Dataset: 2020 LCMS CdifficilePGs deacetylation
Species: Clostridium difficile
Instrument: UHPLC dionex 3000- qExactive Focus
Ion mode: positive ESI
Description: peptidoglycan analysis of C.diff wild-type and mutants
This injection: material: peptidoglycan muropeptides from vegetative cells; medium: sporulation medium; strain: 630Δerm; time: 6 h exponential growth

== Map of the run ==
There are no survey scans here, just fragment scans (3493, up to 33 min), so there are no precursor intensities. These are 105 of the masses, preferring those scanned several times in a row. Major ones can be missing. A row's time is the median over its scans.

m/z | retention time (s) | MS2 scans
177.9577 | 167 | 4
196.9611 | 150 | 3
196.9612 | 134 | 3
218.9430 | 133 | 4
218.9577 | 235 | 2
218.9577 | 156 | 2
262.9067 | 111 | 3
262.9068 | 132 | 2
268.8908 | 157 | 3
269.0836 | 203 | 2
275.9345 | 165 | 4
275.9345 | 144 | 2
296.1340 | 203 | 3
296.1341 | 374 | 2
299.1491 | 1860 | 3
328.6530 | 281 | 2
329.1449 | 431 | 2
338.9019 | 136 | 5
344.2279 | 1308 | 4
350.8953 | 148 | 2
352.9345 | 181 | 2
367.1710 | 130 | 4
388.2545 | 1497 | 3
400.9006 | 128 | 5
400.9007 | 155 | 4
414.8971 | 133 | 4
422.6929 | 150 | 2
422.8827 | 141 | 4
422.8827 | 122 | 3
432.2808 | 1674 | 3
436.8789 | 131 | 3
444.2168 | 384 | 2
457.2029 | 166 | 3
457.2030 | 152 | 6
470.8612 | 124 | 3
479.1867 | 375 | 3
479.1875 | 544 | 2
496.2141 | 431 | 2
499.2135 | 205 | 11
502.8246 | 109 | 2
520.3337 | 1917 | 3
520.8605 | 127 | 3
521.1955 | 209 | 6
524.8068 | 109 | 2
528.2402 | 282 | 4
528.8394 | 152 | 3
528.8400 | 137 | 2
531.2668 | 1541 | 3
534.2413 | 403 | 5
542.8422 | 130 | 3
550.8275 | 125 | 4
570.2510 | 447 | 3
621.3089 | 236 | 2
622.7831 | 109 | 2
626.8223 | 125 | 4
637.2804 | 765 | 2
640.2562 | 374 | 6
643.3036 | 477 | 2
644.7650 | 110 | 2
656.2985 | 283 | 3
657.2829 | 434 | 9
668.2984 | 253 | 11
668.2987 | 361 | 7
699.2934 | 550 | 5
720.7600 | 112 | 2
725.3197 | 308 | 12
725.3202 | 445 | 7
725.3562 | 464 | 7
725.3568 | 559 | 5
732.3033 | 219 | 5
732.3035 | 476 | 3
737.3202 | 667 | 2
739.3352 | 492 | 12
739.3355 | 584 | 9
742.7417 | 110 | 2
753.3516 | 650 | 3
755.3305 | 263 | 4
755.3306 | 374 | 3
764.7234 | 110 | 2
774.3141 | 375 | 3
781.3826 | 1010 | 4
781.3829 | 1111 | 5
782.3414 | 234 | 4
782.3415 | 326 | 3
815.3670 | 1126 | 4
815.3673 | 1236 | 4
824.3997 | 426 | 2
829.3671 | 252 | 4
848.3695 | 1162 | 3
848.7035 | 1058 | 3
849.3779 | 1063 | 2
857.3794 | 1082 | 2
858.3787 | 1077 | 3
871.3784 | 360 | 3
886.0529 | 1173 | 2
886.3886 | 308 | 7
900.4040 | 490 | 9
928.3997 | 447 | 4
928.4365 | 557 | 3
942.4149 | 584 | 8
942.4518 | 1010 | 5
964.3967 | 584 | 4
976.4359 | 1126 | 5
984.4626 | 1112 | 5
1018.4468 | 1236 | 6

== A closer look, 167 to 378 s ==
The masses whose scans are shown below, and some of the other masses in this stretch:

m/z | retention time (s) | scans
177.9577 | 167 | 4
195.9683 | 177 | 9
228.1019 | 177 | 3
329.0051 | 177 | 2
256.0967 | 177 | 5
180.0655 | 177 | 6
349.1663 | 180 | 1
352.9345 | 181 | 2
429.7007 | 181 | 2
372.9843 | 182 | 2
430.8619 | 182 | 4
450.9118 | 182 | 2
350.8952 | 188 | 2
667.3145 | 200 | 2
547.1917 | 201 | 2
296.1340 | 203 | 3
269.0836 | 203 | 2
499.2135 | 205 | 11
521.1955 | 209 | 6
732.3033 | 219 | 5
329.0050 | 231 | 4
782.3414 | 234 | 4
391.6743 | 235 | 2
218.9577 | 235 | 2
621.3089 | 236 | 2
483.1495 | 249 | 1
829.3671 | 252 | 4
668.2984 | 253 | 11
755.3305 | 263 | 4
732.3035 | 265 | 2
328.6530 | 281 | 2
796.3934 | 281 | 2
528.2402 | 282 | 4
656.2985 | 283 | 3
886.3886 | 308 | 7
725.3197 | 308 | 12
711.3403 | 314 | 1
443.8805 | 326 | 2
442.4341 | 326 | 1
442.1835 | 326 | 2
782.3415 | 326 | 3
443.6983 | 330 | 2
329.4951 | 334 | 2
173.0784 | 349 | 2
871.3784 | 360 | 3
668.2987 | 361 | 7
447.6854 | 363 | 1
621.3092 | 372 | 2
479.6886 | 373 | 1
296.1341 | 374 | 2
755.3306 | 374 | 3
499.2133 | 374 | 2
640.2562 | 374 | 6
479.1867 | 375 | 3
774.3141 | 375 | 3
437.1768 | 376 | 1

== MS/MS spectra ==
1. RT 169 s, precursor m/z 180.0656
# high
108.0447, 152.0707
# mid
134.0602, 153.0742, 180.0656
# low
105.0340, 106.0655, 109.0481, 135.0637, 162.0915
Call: Ion C9H10NO3+, likely [M+H]+ of C9H9NO3; structure open.
Annotated peaks:
- 105.0340 = C7H5O+ (loss of C2H5NO2)
- 106.0655 = C7H8N+ (loss of C2H2O3)
- 108.0447 = C6H6NO+ (loss of C3H4O2)
- 134.0602 = C8H8NO+ (loss of CH2O2)
- 152.0707 = C8H10NO2+ (loss of CO)
- 180.0656 = C9H10NO3+ precursor

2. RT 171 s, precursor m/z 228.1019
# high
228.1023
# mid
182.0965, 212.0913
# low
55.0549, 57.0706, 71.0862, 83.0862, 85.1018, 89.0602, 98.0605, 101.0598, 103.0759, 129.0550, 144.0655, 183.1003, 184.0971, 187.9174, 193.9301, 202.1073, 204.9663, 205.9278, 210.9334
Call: Ion C14H14NO2+, likely [M+H]+ of C14H13NO2; structure open.

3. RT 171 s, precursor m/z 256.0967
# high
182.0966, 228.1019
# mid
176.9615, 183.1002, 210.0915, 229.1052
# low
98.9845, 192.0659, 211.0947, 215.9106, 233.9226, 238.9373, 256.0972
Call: Best ion formula, uncertain: C15H14NO3+.
Annotated peaks:
- 182.0966 = C13H12N+ (loss of C2H2O3)
- 192.0659 = C10H10NO3+ (loss of C5H4)
- 210.0915 = C14H12NO+ (loss of CH2O2)
- 228.1019 = C14H14NO2+ (loss of CO)
- 256.0972 = C15H14NO3+ precursor

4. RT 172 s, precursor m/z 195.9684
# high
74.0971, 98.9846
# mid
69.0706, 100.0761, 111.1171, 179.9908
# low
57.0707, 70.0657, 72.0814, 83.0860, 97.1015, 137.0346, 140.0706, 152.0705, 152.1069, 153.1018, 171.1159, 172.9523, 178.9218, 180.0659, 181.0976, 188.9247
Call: Formula: undetermined. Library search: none.

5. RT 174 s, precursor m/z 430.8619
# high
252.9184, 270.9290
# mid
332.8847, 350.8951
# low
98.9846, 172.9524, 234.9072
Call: Reads as inorganic or metal-containing ion.

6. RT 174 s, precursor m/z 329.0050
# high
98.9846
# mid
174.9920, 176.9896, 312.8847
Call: [M+K]+ of C10H14N2O4S2; best candidate, uncertain: sultiame, NS(=O)(=O)c1ccc(N2CCCCS2(=O)=O)cc1. Likely class: Benzene and substituted derivatives. A better scan would help confirm this.
Annotated peaks:
- 98.9846 = C2H4KO2+
- 176.9896 = C6H6KN2S+
Structure candidates for C10H14N2O4S2 [M+K]+, most likely first:
- sultiame, NS(=O)(=O)c1ccc(N2CCCCS2(=O)=O)cc1 0.54
- something else 0.46

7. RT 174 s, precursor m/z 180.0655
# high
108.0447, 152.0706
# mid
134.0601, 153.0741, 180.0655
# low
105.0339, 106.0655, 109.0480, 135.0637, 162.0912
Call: Ion C9H10NO3+, likely [M+H]+ of C9H9NO3; structure open.
Annotated peaks:
- 105.0339 = C7H5O+ (loss of C2H5NO2)
- 106.0655 = C7H8N+ (loss of C2H2O3)
- 108.0447 = C6H6NO+ (loss of C3H4O2)
- 134.0601 = C8H8NO+ (loss of CH2O2)
- 152.0706 = C8H10NO2+ (loss of CO)
- 180.0655 = C9H10NO3+ precursor

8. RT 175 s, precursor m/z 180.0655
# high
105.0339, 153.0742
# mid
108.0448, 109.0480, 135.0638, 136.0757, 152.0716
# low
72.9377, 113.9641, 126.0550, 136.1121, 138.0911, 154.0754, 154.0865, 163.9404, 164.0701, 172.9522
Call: Losses from the precursor: CO2 to 136.0757. Fragments with one fitting formula: 136.0757 C8H10NO+, 126.0550 C6H8NO2+, 108.0448 C6H6NO+. Formula: undetermined. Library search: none.

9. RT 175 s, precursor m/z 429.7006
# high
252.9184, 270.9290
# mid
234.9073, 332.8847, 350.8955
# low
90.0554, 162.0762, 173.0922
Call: Reads as inorganic or metal-containing ion.

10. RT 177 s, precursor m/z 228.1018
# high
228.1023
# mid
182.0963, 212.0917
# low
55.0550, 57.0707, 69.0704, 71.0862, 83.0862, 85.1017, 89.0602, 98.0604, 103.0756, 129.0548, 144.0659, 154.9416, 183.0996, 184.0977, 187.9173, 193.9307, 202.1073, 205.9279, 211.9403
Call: Ion C14H14NO2+, likely [M+H]+ of C14H13NO2; structure open.

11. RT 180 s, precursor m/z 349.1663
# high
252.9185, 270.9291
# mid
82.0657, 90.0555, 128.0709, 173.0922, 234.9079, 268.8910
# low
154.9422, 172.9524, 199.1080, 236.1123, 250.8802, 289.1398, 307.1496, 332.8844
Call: Fragments with one fitting formula: 128.0709 C6H10NO2+, 90.0555 C3H8NO2+, 82.0657 C5H8N+. Formula: undetermined. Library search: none.

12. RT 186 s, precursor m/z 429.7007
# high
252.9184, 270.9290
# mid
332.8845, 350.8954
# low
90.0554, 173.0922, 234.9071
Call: Reads as inorganic or metal-containing ion.

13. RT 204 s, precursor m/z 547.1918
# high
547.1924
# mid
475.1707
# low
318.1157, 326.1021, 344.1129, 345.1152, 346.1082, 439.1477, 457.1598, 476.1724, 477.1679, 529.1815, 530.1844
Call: Candidate ion formulas, none certain: C30H31N2O6S+ 0.11. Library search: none.

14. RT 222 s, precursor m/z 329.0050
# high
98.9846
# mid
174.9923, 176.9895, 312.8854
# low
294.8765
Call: Tentatively sultiame, NS(=O)(=O)c1ccc(N2CCCCS2(=O)=O)cc1 or a related isomer (C10H14N2O4S2, [M+K]+). Likely class: Benzene and substituted derivatives.
Annotated peaks:
- 98.9846 = C2H4KO2+
- 176.9895 = C6H6KN2S+
Structure candidates for C10H14N2O4S2 [M+K]+, most likely first:
- sultiame, NS(=O)(=O)c1ccc(N2CCCCS2(=O)=O)cc1 0.49
- something else 0.51

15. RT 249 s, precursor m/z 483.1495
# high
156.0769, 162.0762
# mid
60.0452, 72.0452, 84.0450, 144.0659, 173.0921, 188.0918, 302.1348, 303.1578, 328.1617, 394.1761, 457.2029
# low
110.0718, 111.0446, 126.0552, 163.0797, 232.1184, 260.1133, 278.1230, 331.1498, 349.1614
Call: Fragments with one fitting formula: 173.0921 C7H13N2O3+, 156.0769 C6H10N3O2+, 144.0659 C6H10NO3+, 126.0552 C6H8NO2+, 111.0446 C6H7O2+, 110.0718 C5H8N3+, 84.0450 C4H6NO+. Formula: undetermined. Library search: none.

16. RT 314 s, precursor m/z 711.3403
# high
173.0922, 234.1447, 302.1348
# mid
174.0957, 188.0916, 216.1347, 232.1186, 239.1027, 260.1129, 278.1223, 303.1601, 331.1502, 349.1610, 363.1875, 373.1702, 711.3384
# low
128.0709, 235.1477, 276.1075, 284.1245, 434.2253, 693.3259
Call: Fragments with one fitting formula: 173.0922 C7H13N2O3+, 128.0709 C6H10NO2+. Candidate ion formulas, none certain: C35H47N6O10+ 0.24. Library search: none.

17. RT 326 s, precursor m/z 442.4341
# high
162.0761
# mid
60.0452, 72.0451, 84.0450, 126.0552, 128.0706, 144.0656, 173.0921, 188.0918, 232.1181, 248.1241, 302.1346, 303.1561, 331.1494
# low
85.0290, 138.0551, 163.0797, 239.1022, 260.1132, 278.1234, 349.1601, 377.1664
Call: Fragments with one fitting formula: 173.0921 C7H13N2O3+, 144.0656 C6H10NO3+, 138.0551 C7H8NO2+, 128.0706 C6H10NO2+, 126.0552 C6H8NO2+, 85.0290 C4H5O2+, 84.0450 C4H6NO+, 72.0451 C3H6NO+. Formula: undetermined. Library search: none.

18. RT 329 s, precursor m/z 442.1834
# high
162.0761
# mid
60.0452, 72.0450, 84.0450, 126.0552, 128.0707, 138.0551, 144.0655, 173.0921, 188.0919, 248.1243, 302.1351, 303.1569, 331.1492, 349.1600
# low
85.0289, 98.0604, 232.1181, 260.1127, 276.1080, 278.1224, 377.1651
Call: Fragments with one fitting formula: 173.0921 C7H13N2O3+, 144.0655 C6H10NO3+, 138.0551 C7H8NO2+, 128.0707 C6H10NO2+, 126.0552 C6H8NO2+, 98.0604 C5H8NO+, 85.0289 C4H5O2+, 84.0450 C4H6NO+, 72.0450 C3H6NO+. Formula: undetermined. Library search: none.

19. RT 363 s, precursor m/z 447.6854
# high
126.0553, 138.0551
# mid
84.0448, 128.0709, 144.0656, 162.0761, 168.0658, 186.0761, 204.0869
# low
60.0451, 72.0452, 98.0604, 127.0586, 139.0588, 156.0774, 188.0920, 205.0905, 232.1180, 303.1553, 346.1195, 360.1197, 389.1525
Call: Fragments with one fitting formula: 168.0658 C8H10NO3+, 144.0656 C6H10NO3+, 138.0551 C7H8NO2+, 128.0709 C6H10NO2+, 126.0553 C6H8NO2+, 98.0604 C5H8NO+, 84.0448 C4H6NO+. Formula: undetermined. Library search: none.

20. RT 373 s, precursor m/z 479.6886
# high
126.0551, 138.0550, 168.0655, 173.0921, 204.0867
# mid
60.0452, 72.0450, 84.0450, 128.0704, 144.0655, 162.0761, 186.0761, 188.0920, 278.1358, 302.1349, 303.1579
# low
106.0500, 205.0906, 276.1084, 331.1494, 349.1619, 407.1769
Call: Fragments with one fitting formula: 173.0921 C7H13N2O3+, 168.0655 C8H10NO3+, 144.0655 C6H10NO3+, 138.0550 C7H8NO2+, 126.0551 C6H8NO2+, 106.0500 C3H8NO3+, 84.0450 C4H6NO+, 72.0450 C3H6NO+. Formula: undetermined. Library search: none.

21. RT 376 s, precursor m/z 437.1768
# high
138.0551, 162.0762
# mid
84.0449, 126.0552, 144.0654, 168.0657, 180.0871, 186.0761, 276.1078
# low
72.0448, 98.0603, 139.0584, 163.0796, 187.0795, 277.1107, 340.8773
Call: Fragments with one fitting formula: 168.0657 C8H10NO3+, 144.0654 C6H10NO3+, 138.0551 C7H8NO2+, 126.0552 C6H8NO2+, 84.0449 C4H6NO+. Candidate ion formulas, none certain: C21H29N2O6S+ 0.22. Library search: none.

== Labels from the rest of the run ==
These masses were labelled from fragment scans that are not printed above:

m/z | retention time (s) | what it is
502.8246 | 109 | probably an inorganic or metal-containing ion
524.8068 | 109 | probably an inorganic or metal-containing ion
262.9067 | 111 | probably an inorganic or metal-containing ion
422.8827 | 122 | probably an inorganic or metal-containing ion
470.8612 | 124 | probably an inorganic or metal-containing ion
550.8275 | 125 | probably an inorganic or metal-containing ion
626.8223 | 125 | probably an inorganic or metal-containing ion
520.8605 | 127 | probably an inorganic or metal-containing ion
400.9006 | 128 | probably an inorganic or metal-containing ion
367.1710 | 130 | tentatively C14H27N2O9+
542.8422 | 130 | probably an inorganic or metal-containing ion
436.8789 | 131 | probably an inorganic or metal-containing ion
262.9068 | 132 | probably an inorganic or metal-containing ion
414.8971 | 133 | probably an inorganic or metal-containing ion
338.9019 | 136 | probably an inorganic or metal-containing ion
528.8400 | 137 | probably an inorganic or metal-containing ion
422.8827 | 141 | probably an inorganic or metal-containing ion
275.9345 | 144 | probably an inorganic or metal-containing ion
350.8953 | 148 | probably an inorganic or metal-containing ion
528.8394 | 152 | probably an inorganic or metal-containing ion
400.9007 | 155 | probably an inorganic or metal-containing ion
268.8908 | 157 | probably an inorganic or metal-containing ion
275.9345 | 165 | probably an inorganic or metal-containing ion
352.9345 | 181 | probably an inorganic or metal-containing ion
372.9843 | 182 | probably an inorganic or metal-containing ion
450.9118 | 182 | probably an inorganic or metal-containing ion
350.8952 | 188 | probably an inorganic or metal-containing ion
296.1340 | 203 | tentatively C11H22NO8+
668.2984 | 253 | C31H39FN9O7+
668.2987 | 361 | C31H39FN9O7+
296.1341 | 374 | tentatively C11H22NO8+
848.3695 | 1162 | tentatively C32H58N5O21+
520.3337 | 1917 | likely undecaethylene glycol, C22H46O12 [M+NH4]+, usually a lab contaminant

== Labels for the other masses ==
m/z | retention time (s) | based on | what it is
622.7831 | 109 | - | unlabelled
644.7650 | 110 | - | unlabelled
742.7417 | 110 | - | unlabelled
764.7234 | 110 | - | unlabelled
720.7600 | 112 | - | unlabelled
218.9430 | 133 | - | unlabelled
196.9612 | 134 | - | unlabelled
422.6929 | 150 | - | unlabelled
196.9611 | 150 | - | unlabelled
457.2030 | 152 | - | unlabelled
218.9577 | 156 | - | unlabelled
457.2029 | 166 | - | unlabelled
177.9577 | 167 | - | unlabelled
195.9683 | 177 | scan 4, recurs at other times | unlabelled (perhaps background, or a peak's tail)
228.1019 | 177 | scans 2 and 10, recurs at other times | probably C14H13NO2 [M+H]+ (perhaps background, or a peak's tail)
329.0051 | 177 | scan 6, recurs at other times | tentatively sultiame, C10H14N2O4S2 [M+K]+ (perhaps background, or a peak's tail)
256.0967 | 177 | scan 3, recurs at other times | tentatively C15H14NO3+ (perhaps background, or a peak's tail)
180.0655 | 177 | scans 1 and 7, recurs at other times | probably C9H9NO3 [M+H]+ (perhaps background, or a peak's tail)
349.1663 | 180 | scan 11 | unlabelled
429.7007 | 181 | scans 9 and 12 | probably an inorganic or metal-containing ion
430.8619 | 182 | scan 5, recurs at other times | probably an inorganic or metal-containing ion (perhaps background, or a peak's tail)
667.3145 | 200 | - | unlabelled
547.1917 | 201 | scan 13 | unlabelled
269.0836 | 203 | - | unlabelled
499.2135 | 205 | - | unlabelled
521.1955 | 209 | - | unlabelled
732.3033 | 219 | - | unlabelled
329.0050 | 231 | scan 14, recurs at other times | tentatively sultiame or an isomer, C10H14N2O4S2 [M+K]+ (perhaps background, or a peak's tail)
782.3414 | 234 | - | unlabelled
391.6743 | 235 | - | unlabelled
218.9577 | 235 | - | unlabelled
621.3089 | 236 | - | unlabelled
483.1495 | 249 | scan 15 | unlabelled
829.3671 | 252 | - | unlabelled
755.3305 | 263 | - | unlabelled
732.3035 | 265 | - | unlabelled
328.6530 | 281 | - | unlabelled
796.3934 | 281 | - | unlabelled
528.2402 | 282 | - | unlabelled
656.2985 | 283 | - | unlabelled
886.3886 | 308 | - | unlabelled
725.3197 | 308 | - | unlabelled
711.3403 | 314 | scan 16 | unlabelled
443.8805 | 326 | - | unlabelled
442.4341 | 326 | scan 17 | unlabelled
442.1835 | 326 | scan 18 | unlabelled
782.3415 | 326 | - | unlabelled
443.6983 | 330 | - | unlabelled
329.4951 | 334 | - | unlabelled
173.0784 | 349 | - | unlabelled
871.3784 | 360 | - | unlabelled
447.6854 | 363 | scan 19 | unlabelled
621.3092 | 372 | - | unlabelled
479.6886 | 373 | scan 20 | unlabelled
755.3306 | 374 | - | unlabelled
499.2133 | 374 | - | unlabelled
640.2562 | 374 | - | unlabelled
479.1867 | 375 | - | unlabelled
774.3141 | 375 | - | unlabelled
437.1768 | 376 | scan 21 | unlabelled
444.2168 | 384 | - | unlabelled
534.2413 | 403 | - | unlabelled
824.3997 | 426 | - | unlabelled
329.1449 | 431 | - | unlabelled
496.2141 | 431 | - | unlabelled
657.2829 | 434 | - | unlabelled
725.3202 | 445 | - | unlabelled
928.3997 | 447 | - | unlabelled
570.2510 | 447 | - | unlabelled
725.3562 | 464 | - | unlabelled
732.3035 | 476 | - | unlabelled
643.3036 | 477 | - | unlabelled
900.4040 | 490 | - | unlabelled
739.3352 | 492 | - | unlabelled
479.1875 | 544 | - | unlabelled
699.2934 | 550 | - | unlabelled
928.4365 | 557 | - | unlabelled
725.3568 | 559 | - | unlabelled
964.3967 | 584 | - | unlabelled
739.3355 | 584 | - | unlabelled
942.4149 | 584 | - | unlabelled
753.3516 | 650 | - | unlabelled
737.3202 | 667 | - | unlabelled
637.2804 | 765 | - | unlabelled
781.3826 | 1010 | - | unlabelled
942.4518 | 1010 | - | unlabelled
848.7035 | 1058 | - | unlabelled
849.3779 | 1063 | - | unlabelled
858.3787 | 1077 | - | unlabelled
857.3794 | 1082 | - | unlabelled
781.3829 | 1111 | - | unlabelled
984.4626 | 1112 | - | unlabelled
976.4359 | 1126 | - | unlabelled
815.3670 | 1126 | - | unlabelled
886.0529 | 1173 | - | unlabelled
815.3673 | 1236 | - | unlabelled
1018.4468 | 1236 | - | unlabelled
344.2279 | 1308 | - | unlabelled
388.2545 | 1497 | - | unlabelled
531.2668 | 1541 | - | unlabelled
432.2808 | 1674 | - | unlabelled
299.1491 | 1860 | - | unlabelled